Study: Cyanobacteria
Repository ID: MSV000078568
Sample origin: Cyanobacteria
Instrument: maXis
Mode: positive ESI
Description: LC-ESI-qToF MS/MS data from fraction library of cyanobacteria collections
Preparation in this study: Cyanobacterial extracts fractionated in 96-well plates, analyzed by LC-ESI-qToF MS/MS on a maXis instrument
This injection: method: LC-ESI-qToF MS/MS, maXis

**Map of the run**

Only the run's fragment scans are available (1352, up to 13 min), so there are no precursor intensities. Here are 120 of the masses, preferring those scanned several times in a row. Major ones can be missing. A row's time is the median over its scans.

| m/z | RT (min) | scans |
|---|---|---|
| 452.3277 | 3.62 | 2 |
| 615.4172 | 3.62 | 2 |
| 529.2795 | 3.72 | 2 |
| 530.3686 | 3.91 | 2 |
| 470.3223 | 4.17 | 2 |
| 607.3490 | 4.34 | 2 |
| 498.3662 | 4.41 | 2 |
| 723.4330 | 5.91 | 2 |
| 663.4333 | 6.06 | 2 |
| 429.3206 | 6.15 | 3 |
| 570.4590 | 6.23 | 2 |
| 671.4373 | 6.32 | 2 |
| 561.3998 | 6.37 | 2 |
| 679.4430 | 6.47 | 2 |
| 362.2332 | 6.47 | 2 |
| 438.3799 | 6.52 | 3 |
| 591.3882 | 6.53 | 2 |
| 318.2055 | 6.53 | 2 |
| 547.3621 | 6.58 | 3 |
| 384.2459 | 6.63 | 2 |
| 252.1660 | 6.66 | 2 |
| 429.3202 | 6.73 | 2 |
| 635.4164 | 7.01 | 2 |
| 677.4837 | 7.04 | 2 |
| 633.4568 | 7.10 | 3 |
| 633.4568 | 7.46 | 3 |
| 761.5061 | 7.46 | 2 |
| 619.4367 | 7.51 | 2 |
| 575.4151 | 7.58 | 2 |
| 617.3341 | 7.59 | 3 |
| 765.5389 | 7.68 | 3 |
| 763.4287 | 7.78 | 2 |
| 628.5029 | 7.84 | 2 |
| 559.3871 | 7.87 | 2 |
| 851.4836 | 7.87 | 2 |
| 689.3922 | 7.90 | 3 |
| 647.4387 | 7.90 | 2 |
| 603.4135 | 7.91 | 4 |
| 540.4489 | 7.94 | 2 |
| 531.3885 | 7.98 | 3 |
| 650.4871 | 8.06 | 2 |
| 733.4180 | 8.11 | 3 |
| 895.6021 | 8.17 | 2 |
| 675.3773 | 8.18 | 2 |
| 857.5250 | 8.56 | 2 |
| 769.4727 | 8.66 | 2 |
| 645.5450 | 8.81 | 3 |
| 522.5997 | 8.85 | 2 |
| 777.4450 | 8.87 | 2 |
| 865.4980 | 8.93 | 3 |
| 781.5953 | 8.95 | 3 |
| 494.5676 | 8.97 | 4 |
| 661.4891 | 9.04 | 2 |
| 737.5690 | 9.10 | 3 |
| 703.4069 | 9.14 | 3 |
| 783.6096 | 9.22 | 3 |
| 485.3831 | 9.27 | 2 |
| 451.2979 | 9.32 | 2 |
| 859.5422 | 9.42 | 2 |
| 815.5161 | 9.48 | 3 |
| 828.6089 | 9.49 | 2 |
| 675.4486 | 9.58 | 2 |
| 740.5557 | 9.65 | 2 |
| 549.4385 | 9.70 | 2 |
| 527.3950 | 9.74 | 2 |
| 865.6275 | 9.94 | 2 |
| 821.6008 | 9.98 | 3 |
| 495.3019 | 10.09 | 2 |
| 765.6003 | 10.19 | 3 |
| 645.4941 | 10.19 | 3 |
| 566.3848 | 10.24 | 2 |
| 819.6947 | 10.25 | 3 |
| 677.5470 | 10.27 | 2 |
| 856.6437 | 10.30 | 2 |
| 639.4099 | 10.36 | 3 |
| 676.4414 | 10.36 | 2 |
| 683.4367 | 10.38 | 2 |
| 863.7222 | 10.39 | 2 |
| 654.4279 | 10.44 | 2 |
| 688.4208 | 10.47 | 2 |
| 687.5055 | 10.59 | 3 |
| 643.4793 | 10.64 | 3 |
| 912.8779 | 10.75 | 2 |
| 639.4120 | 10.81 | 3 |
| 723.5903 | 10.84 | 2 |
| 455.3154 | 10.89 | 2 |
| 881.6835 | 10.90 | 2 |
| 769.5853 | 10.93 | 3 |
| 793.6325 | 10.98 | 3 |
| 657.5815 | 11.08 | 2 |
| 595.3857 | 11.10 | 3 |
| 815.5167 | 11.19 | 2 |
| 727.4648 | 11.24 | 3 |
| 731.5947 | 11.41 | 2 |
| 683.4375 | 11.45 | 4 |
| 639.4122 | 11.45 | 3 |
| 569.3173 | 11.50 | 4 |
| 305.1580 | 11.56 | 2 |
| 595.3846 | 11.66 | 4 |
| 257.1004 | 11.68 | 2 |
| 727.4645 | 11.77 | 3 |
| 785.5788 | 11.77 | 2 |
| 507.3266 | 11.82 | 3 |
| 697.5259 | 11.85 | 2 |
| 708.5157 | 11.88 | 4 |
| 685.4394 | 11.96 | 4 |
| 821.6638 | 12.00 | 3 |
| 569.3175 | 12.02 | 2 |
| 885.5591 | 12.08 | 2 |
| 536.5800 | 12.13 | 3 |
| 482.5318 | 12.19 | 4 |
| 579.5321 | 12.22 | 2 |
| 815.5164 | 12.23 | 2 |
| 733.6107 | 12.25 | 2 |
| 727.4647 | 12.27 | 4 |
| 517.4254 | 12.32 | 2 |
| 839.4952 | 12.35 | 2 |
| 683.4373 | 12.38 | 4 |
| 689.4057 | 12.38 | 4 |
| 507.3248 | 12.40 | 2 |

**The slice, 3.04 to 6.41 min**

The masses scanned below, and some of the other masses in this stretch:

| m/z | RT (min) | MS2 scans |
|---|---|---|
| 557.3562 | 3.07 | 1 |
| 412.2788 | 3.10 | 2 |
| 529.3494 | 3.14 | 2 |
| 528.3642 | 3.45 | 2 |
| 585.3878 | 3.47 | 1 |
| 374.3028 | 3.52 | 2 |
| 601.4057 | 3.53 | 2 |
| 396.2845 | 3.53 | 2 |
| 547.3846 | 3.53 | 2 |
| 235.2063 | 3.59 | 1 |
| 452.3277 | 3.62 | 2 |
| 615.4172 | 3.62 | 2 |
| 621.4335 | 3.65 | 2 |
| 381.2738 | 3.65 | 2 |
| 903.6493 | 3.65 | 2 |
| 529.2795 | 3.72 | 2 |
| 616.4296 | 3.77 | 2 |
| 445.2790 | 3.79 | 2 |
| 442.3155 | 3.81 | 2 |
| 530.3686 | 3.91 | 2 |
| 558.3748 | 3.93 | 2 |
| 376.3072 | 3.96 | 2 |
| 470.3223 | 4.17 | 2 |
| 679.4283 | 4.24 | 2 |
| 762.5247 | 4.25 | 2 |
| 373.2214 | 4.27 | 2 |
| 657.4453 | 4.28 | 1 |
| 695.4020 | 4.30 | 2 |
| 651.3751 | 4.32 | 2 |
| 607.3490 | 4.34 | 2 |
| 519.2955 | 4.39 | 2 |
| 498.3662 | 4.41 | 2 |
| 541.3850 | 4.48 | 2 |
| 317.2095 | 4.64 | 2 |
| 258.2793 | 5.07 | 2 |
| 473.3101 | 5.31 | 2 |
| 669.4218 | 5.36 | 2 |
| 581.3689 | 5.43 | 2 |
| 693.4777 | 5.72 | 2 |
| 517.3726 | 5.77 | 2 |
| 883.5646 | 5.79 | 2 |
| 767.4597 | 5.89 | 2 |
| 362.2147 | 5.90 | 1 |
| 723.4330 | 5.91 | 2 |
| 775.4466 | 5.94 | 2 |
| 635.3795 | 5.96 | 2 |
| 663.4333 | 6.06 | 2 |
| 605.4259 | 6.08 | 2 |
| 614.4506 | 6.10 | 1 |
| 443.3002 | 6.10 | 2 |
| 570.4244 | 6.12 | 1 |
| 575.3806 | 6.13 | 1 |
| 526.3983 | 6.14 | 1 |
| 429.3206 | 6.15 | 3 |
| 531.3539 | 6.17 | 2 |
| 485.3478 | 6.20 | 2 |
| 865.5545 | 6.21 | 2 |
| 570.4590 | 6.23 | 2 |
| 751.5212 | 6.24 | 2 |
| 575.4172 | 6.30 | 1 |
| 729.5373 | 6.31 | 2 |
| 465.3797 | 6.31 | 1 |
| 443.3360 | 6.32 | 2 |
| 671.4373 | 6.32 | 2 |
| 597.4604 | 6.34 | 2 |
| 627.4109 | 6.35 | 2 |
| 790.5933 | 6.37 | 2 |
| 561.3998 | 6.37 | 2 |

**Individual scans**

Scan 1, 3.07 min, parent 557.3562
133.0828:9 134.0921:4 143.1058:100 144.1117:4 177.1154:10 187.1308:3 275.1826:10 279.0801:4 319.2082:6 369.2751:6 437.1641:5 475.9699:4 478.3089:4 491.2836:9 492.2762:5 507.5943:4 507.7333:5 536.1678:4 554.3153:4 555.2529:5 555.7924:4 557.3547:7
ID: Ion formula probably C26H53O12+.
Assigned peaks:
  m/z 143.1058 C8H15O2+
  m/z 275.1826 C14H27O5+
  m/z 319.2082 C16H31O6+
  m/z 491.2836 C24H43O10+
  m/z 557.3547 C26H53O12+ (precursor)

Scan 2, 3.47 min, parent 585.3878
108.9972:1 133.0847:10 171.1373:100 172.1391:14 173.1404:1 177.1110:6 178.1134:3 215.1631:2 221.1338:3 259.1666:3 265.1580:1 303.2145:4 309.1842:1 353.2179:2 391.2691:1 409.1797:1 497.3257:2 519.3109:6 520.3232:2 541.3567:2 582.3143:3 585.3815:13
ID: [M+H]+ of C28H56O12; best candidate, uncertain: CCCCCCCC(=O)OCCOCCOCCOCCOCCOCCOCCOCCOCCOCCO.
Assigned peaks:
  m/z 133.0847 C6H13O3+
  m/z 171.1373 C10H19O2+
  m/z 177.1110 C8H17O4+
  m/z 303.2145 C16H31O5+
  m/z 519.3109 C26H47O10+
  m/z 585.3815 C28H57O12+ (precursor)
Structure candidates for C28H56O12 [M+H]+, most likely first:
  CCCCCCCC(=O)OCCOCCOCCOCCOCCOCCOCCOCCOCCOCCO 53%
  CCCCC(CC)C(=O)OCCOCCOCCOCCOCCOCCOCCOCCOCCOCCO 11%
  something else 36%

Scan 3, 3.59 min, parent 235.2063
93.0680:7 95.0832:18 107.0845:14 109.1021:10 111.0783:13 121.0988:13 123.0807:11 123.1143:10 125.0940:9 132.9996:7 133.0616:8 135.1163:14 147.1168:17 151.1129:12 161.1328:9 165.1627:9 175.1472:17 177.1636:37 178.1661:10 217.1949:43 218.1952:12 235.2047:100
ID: The ion is C16H27O+.

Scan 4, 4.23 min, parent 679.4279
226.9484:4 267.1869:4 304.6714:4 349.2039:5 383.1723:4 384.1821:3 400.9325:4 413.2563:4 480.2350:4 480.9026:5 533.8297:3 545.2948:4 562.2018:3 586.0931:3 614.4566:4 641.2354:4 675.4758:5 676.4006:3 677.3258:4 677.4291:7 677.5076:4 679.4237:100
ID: The ion is C32H64NaO13+. Another ion of the same compound would help confirm this.

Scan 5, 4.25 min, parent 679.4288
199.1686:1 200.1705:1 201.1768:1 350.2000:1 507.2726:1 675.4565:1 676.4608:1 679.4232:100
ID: The ion is C32H64NaO13+. Another ion of the same compound would help confirm this.

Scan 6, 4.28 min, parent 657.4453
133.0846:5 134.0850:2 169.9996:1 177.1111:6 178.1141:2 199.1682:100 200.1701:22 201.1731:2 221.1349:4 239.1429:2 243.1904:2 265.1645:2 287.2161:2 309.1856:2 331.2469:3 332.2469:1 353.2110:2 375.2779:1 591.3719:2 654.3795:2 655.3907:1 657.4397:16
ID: [M+H]+ of C32H64O13; best candidate, uncertain: CCCCCCCCCC(=O)OCCOCCOCCOCCOCCOCCOCCOCCOCCOCCOCCO.
Assigned peaks:
  m/z 133.0846 C6H13O3+
  m/z 177.1111 C8H17O4+
  m/z 199.1682 C12H23O2+
  m/z 657.4397 C32H65O13+ (precursor)
Structure candidates for C32H64O13 [M+H]+, most likely first:
  CCCCCCCCCC(=O)OCCOCCOCCOCCOCCOCCOCCOCCOCCOCCOCCO 70%
  something else 30%

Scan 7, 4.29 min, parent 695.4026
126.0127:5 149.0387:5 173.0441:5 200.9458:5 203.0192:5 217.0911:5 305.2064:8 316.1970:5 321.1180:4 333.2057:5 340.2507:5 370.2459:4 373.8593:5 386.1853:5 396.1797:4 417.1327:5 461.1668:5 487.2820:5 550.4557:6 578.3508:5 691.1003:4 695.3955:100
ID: Comes out with scan 6, and together they fit one molecule, C32H64O13, as [M+H]+ there and [M+K]+ here. So this ion is probably C32H64KO13+.

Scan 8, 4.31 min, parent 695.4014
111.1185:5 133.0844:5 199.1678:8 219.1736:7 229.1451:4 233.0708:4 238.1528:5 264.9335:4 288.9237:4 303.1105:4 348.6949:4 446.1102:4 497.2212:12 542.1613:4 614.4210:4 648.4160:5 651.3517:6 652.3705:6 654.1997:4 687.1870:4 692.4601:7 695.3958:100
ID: Comes out with scan 6, and the two masses fit one molecule, C32H64O13, as [M+H]+ there and [M+K]+ here. So this ion is probably C32H64KO13+.

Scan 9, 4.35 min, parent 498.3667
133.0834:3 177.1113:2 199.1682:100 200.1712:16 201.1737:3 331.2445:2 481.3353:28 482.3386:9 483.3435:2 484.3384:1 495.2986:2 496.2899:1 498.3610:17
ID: Ion formula probably C24H52NO9+.
Assigned peaks:
  m/z 199.1682 C12H23O2+
  m/z 481.3353 C24H49O9+
  m/z 498.3610 C24H52NO9+ (precursor)

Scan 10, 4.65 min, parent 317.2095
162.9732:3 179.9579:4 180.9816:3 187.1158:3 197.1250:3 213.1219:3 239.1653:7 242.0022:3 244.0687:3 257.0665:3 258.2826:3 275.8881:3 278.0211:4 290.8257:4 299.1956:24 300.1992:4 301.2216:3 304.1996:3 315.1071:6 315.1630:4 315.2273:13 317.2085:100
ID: Ion formula probably C20H29O3+. This scan alone may not settle the call.

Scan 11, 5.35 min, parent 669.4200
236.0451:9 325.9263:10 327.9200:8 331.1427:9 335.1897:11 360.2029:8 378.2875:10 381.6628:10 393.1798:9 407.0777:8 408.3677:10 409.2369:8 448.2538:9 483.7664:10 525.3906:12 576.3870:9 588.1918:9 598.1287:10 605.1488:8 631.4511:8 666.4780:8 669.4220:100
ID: Ion formula probably C34H62NaO11+. Another ion of the same compound would help confirm this.

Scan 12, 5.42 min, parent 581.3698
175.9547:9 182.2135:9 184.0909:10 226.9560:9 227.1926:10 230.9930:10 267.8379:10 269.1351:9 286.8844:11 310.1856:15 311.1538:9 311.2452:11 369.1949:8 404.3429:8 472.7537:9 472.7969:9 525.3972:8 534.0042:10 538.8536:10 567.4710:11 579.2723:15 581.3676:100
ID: Ion formula probably C30H54NaO9+. Another ion of the same compound would help confirm this.

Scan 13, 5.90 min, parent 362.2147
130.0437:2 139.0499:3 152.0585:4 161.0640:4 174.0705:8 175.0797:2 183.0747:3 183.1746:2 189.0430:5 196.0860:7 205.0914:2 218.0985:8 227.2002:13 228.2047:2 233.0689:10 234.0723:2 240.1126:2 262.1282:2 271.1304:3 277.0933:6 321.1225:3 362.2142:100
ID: Likely calcium adduct ion: CaC16H36NO5+.

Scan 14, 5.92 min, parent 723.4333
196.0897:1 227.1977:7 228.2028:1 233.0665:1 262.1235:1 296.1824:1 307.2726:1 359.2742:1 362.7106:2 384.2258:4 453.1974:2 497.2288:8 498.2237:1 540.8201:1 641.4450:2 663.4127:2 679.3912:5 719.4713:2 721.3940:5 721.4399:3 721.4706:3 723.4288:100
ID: Ion formula probably C34H68KO13+. Another ion of the same compound would help confirm this.

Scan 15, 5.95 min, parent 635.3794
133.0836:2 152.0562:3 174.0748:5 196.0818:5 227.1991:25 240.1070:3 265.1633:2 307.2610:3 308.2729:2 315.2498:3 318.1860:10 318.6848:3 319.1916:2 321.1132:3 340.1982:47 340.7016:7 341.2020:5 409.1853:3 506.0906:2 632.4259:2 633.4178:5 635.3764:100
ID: Tentatively CCCCCCCCCCCC(=O)OCCOCCOCCOCCOCCOCCOCCOCCOCCO or a related isomer (C30H60O11, [M+K]+). Another ion of the same compound would help confirm this.
Assigned peaks:
  m/z 227.1991 C14H27O2+
  m/z 307.2610 C20H35O2+
  m/z 315.2498 C18H35O4+
  m/z 409.1853 C16H34KO9+
  m/z 635.3764 C30H60KO11+ (precursor)

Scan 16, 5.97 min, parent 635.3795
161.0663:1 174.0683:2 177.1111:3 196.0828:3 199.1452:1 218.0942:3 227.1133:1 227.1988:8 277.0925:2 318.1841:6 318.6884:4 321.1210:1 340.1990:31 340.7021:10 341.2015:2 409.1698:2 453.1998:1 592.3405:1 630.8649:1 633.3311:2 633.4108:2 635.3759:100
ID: Tentatively CCCCCCCCCCCC(=O)OCCOCCOCCOCCOCCOCCOCCOCCOCCO or a related isomer (C30H60O11, [M+K]+). Another ion of the same compound would help confirm this.
Assigned peaks:
  m/z 177.1111 C8H17O4+
  m/z 227.1988 C14H27O2+
  m/z 277.0925 C11H17O8+
  m/z 321.1210 C13H21O9+
  m/z 635.3759 C30H60KO11+ (precursor)

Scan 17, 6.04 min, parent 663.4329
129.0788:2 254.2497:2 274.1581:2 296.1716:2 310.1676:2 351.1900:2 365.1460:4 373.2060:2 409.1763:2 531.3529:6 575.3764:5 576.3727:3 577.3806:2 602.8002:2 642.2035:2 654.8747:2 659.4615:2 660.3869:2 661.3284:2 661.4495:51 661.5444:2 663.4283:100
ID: Ion formula probably C32H64NaO12+. Another ion of the same compound would help confirm this.

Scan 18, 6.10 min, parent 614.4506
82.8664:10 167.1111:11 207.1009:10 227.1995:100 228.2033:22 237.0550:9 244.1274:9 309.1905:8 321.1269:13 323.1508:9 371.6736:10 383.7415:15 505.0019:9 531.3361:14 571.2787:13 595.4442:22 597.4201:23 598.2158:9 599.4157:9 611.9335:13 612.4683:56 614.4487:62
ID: Tentatively CCCCCCCCCCCC(=O)OCCOCCOCCOCCOCCOCCOCCOCCOCCO or a related isomer (C30H60O11, [M+NH4]+).

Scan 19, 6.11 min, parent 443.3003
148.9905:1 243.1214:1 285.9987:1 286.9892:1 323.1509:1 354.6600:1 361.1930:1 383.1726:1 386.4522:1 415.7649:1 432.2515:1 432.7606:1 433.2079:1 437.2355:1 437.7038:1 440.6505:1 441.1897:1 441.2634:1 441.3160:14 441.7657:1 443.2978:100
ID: Ion formula probably C22H44NaO7+. Another ion of the same compound would help confirm this.

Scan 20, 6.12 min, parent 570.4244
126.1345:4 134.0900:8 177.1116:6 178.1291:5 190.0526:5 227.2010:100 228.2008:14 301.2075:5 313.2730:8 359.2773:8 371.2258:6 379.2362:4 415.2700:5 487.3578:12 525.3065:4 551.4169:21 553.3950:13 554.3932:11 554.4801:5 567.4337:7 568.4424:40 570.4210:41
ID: Likely CCCCCCCCCCCC(=O)OCCOCCOCCOCCOCCOCCOCCOCCO or a close isomer (C28H56O10, [M+NH4]+).
Assigned peaks:
  m/z 177.1116 C8H17O4+
  m/z 227.2010 C14H27O2+
  m/z 313.2730 C19H37O3+
  m/z 371.2258 C16H35O9+
  m/z 487.3578 C27H51O7+
  m/z 553.3950 C28H57O10+
  m/z 554.3932 C27H56NO10+
  m/z 570.4210 C28H60NO10+ (precursor)

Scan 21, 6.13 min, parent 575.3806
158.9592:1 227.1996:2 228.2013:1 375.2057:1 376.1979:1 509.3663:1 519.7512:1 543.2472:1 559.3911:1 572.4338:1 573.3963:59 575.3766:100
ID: Comes out with scan 20, and together they fit one molecule, C28H56O10, as [M+NH4]+ there and [M+Na]+ here. That would make the ion C28H56NaO10+.

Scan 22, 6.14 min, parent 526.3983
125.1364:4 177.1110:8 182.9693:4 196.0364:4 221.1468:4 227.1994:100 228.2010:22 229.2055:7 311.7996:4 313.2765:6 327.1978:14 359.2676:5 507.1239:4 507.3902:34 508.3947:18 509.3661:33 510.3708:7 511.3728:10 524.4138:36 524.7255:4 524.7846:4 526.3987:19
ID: Ion formula probably C26H56NO9+. This scan alone may not settle the call.
Assigned peaks:
  m/z 177.1110 C8H17O4+
  m/z 227.1994 C14H27O2+
  m/z 327.1978 C14H31O8+
  m/z 509.3661 C26H53O9+
  m/z 526.3987 C26H56NO9+ (precursor)
Structure candidates for C26H52O9 [M+NH4]+, most likely first:
  CCCCCCCCCCCC(=O)OCCOCCOCCOCCOCCOCCOCCO 45%
  something else 55%

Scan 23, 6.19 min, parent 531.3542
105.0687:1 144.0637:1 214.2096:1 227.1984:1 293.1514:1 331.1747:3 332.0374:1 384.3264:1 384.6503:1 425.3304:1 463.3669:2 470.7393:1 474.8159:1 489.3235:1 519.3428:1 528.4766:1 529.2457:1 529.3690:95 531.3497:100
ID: Ion formula probably C26H52NaO9+. Another ion of the same compound would help confirm this.

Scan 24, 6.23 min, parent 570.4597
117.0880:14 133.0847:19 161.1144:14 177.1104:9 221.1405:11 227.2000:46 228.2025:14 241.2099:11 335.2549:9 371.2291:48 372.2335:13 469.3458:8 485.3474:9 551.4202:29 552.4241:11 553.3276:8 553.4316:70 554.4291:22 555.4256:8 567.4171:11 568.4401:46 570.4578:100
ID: Ion formula probably C29H64NO9+. This scan alone may not settle the call.

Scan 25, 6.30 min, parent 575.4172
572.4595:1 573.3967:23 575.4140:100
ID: Ion formula probably C29H60NaO9+. Another ion of the same compound would help confirm this.

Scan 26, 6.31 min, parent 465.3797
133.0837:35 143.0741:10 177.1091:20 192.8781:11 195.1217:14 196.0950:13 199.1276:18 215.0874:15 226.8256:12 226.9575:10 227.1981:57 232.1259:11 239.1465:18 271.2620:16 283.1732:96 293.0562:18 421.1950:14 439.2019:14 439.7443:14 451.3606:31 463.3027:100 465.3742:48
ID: Ion formula probably C25H53O7+. Another ion of the same compound would help confirm this.

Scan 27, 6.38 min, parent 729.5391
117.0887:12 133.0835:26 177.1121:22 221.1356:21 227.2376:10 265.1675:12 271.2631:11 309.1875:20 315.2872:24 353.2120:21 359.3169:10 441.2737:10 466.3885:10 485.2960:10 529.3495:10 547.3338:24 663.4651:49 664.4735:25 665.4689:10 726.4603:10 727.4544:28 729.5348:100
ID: Ion formula probably C37H77O13+.
Assigned peaks:
  m/z 177.1121 C8H17O4+
  m/z 221.1356 C10H21O5+
  m/z 227.2376 C15H31O+
  m/z 265.1675 C12H25O6+
  m/z 271.2631 C17H35O2+
  m/z 315.2872 C19H39O3+
  m/z 353.2120 C23H29O3+
  m/z 359.3169 C21H43O4+
  m/z 441.2737 C20H41O10+
  m/z 485.2960 C22H45O11+
  m/z 547.3338 C24H51O13+
  m/z 663.4651 C35H67O11+
  m/z 729.5348 C37H77O13+ (precursor)
Structure candidates for C37H76O13 [M+H]+, most likely first:
  CCCCCCCCCCCCCOCCOCCOCCOCCOCCOCCOCCOCCOCCOCCOCCOCCO 9%
  CCCCCCCC(CCCCC)OCCOCCOCCOCCOCCOCCOCCOCCOCCOCCOCCOCCO 3%
  CC(C)CCCCCCCCCCOCCOCCOCCOCCOCCOCCOCCOCCOCCOCCOCCOCCO 3%
  CCCCCCC(CCCCC)COCCOCCOCCOCCOCCOCCOCCOCCOCCOCCOCCOCCO 3%
  something else 82%

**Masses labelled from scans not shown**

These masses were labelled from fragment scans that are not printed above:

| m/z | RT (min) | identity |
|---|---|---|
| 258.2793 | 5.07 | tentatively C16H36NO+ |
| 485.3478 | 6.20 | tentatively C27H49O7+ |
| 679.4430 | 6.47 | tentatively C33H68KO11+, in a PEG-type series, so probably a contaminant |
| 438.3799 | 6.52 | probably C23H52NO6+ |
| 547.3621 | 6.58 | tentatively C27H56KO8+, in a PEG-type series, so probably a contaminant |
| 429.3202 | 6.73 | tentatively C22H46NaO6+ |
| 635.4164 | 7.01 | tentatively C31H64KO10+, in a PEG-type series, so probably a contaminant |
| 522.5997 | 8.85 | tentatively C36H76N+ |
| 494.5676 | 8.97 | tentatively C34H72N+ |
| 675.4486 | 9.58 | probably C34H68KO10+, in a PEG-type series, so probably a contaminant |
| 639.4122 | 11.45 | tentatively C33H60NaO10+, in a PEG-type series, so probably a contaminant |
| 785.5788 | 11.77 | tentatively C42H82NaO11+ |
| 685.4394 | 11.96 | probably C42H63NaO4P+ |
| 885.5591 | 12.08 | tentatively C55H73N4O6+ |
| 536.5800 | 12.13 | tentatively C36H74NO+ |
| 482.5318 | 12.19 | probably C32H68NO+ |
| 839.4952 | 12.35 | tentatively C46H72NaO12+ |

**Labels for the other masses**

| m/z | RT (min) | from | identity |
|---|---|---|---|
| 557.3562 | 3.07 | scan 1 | tentatively C26H53O12+ |
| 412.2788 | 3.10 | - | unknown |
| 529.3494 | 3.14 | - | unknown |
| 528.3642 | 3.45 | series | likely an ethoxylated polymer, one of a series 44.026 Da apart in neutral mass |
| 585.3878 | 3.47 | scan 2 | tentatively CCCCCCCC(=O)OCCOCCOCCOCCOCCOCCOCCOCCOCCOCCO, C28H56O12 [M+H]+, usually a lab contaminant |
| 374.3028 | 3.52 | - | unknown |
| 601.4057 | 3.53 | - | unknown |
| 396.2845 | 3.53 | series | likely an ethoxylated polymer, one of a series 44.026 Da apart in neutral mass |
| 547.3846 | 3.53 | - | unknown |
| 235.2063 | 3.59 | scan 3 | probably C16H27O+ |
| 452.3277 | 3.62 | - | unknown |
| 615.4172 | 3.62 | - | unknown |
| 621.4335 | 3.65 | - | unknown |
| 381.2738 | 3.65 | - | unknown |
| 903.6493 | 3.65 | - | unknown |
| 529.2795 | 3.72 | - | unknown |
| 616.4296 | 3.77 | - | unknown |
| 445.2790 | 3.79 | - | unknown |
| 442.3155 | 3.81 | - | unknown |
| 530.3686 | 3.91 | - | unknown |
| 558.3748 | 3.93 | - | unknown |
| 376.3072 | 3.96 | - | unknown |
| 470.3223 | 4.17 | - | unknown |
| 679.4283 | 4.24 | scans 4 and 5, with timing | probably [M+Na]+ of the molecule that gives 657.4453 (C32H64O13), usually a lab contaminant |
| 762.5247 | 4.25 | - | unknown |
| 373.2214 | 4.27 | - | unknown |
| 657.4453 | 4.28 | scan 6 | tentatively CCCCCCCCCC(=O)OCCOCCOCCOCCOCCOCCOCCOCCOCCOCCOCCO, C32H64O13 [M+H]+, usually a lab contaminant |
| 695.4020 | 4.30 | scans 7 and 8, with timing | probably [M+K]+ of the molecule that gives 657.4453 (C32H64O13), usually a lab contaminant |
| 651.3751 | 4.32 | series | likely an ethoxylated polymer, one of a series 44.026 Da apart in neutral mass |
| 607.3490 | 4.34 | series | likely an ethoxylated polymer, one of a series 44.026 Da apart in neutral mass |
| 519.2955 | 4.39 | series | likely an ethoxylated polymer, one of a series 44.026 Da apart in neutral mass |
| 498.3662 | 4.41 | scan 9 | tentatively C24H52NO9+ |
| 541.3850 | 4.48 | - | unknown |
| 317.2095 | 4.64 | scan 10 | tentatively C20H29O3+ |
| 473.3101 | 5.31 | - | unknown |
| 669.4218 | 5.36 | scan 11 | tentatively C34H62NaO11+ |
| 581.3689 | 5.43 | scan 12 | tentatively C30H54NaO9+ |
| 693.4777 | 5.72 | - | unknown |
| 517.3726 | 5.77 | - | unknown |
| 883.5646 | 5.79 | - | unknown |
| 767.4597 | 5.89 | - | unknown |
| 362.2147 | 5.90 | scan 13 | probably a calcium adduct ion |
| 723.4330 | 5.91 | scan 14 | tentatively C34H68KO13+ |
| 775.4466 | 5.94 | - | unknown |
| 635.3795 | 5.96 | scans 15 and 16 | tentatively CCCCCCCCCCCC(=O)OCCOCCOCCOCCOCCOCCOCCOCCOCCO or an isomer, C30H60O11 [M+K]+, usually a lab contaminant |
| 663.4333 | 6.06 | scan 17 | tentatively C32H64NaO12+ |
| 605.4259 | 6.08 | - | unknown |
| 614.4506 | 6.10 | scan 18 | tentatively CCCCCCCCCCCC(=O)OCCOCCOCCOCCOCCOCCOCCOCCOCCO or an isomer, C30H60O11 [M+NH4]+, usually a lab contaminant |
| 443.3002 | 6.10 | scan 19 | tentatively C22H44NaO7+ |
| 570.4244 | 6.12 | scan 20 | likely CCCCCCCCCCCC(=O)OCCOCCOCCOCCOCCOCCOCCOCCO or an isomer, C28H56O10 [M+NH4]+, usually a lab contaminant |
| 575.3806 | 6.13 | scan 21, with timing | probably [M+Na]+ of the molecule that gives 570.4244 (likely CCCCCCCCCCCC(=O)OCCOCCOCCOCCOCCOCCOCCOCCO or an isomer), usually a lab contaminant |
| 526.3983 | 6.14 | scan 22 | tentatively C26H56NO9+ |
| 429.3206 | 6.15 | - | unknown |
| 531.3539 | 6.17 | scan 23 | tentatively C26H52NaO9+ |
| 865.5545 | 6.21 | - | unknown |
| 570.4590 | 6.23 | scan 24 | tentatively C29H64NO9+ |
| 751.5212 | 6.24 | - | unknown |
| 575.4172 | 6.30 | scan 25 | tentatively C29H60NaO9+ |
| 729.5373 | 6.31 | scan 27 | tentatively C37H77O13+ |
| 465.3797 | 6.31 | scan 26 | tentatively C25H53O7+ |
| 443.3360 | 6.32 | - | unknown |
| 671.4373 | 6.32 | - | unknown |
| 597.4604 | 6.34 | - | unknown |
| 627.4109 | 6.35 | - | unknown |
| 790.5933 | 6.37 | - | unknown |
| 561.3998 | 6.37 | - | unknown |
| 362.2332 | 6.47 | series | likely an ethoxylated polymer, one of a series 44.026 Da apart in neutral mass |
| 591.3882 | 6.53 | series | likely an ethoxylated polymer, one of a series 44.026 Da apart in neutral mass |
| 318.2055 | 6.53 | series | likely an ethoxylated polymer, one of a series 44.026 Da apart in neutral mass |
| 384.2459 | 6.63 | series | likely an ethoxylated polymer, one of a series 44.026 Da apart in neutral mass |
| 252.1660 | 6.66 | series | likely an ethoxylated polymer, one of a series 44.026 Da apart in neutral mass |
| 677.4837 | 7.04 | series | likely an ethoxylated polymer, one of a series 44.026 Da apart in neutral mass |
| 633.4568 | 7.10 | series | likely an ethoxylated polymer, one of a series 44.026 Da apart in neutral mass |
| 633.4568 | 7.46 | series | likely an ethoxylated polymer, one of a series 44.026 Da apart in neutral mass |
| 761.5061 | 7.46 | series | likely an ethoxylated polymer, one of a series 44.026 Da apart in neutral mass |
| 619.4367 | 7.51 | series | likely an ethoxylated polymer, one of a series 44.026 Da apart in neutral mass |
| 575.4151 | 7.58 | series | likely an ethoxylated polymer, one of a series 44.026 Da apart in neutral mass |
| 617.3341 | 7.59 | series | likely an ethoxylated polymer, one of a series 44.026 Da apart in neutral mass |
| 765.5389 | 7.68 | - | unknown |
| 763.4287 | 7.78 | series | likely an ethoxylated polymer, one of a series 44.026 Da apart in neutral mass |
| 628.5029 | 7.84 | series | likely an ethoxylated polymer, one of a series 44.026 Da apart in neutral mass |
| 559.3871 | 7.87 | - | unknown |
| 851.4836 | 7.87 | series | likely an ethoxylated polymer, one of a series 44.026 Da apart in neutral mass |
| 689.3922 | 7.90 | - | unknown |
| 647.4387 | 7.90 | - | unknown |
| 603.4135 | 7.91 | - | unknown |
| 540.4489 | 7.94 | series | likely an ethoxylated polymer, one of a series 44.026 Da apart in neutral mass |
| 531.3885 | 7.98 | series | likely an ethoxylated polymer, one of a series 44.026 Da apart in neutral mass |
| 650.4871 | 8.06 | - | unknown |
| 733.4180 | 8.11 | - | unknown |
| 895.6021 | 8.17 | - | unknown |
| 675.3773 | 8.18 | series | likely an ethoxylated polymer, one of a series 44.026 Da apart in neutral mass |
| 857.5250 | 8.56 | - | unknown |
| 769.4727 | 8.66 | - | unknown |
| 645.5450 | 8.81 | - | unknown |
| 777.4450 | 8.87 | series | likely an ethoxylated polymer, one of a series 44.026 Da apart in neutral mass |
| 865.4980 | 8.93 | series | likely an ethoxylated polymer, one of a series 44.026 Da apart in neutral mass |
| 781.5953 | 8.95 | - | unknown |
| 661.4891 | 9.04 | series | likely an ethoxylated polymer, one of a series 44.026 Da apart in neutral mass |
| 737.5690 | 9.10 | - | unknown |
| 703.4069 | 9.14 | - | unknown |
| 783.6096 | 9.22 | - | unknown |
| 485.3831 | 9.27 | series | likely an ethoxylated polymer, one of a series 44.026 Da apart in neutral mass |
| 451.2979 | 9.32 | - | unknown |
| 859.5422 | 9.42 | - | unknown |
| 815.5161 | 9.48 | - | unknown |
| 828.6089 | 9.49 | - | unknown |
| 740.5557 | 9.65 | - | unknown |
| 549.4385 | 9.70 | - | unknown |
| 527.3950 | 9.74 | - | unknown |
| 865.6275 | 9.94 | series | likely an ethoxylated polymer, one of a series 44.026 Da apart in neutral mass |
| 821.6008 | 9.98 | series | likely an ethoxylated polymer, one of a series 44.026 Da apart in neutral mass |
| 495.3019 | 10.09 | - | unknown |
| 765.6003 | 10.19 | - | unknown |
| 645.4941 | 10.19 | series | likely an ethoxylated polymer, one of a series 44.026 Da apart in neutral mass |
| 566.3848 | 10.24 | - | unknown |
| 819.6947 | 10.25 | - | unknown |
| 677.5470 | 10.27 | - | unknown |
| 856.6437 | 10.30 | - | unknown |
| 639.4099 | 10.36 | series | likely an ethoxylated polymer, one of a series 44.026 Da apart in neutral mass |
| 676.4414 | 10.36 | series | likely an ethoxylated polymer, one of a series 44.026 Da apart in neutral mass |
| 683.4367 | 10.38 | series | likely an ethoxylated polymer, one of a series 44.026 Da apart in neutral mass |
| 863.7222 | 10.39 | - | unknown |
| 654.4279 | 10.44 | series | likely an ethoxylated polymer, one of a series 44.026 Da apart in neutral mass |
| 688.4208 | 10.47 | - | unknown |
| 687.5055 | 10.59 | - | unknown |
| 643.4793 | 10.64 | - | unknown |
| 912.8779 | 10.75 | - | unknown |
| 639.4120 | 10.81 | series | likely an ethoxylated polymer, one of a series 44.026 Da apart in neutral mass |
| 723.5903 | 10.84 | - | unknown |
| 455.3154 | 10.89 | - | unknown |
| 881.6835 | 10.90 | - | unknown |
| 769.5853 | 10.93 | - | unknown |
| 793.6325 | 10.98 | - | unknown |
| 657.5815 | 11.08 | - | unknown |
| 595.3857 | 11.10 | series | likely an ethoxylated polymer, one of a series 44.026 Da apart in neutral mass |
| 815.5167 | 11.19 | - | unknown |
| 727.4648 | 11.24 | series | likely an ethoxylated polymer, one of a series 44.026 Da apart in neutral mass |
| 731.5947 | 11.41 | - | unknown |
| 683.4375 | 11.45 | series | likely an ethoxylated polymer, one of a series 44.026 Da apart in neutral mass |
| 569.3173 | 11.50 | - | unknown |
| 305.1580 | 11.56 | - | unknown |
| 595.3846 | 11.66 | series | likely an ethoxylated polymer, one of a series 44.026 Da apart in neutral mass |
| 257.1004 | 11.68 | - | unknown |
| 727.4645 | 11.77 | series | likely an ethoxylated polymer, one of a series 44.026 Da apart in neutral mass |
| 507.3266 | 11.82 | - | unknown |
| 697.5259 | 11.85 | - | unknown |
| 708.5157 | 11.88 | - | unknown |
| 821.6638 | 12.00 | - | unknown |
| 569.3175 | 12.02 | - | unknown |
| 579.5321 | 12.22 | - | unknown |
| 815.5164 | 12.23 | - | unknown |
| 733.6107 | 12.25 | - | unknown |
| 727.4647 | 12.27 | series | likely an ethoxylated polymer, one of a series 44.026 Da apart in neutral mass |
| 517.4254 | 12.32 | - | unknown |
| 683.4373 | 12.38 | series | likely an ethoxylated polymer, one of a series 44.026 Da apart in neutral mass |
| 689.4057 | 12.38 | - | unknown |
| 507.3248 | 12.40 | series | likely an ethoxylated polymer, one of a series 44.026 Da apart in neutral mass |

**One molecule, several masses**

- At 4.28 min, 3 masses probably come from one molecule, tentatively CCCCCCCCCC(=O)OCCOCCOCCOCCOCCOCCOCCOCCOCCOCCOCCO (C32H64O13), usually a lab contaminant: 657.4453 [M+H]+, 679.4283 [M+Na]+ and 695.4020 [M+K]+.
- At 6.12 min, 2 masses probably come from one molecule, likely CCCCCCCCCCCC(=O)OCCOCCOCCOCCOCCOCCOCCOCCO or an isomer (C28H56O10), usually a lab contaminant: 570.4244 [M+NH4]+ and 575.3806 [M+Na]+.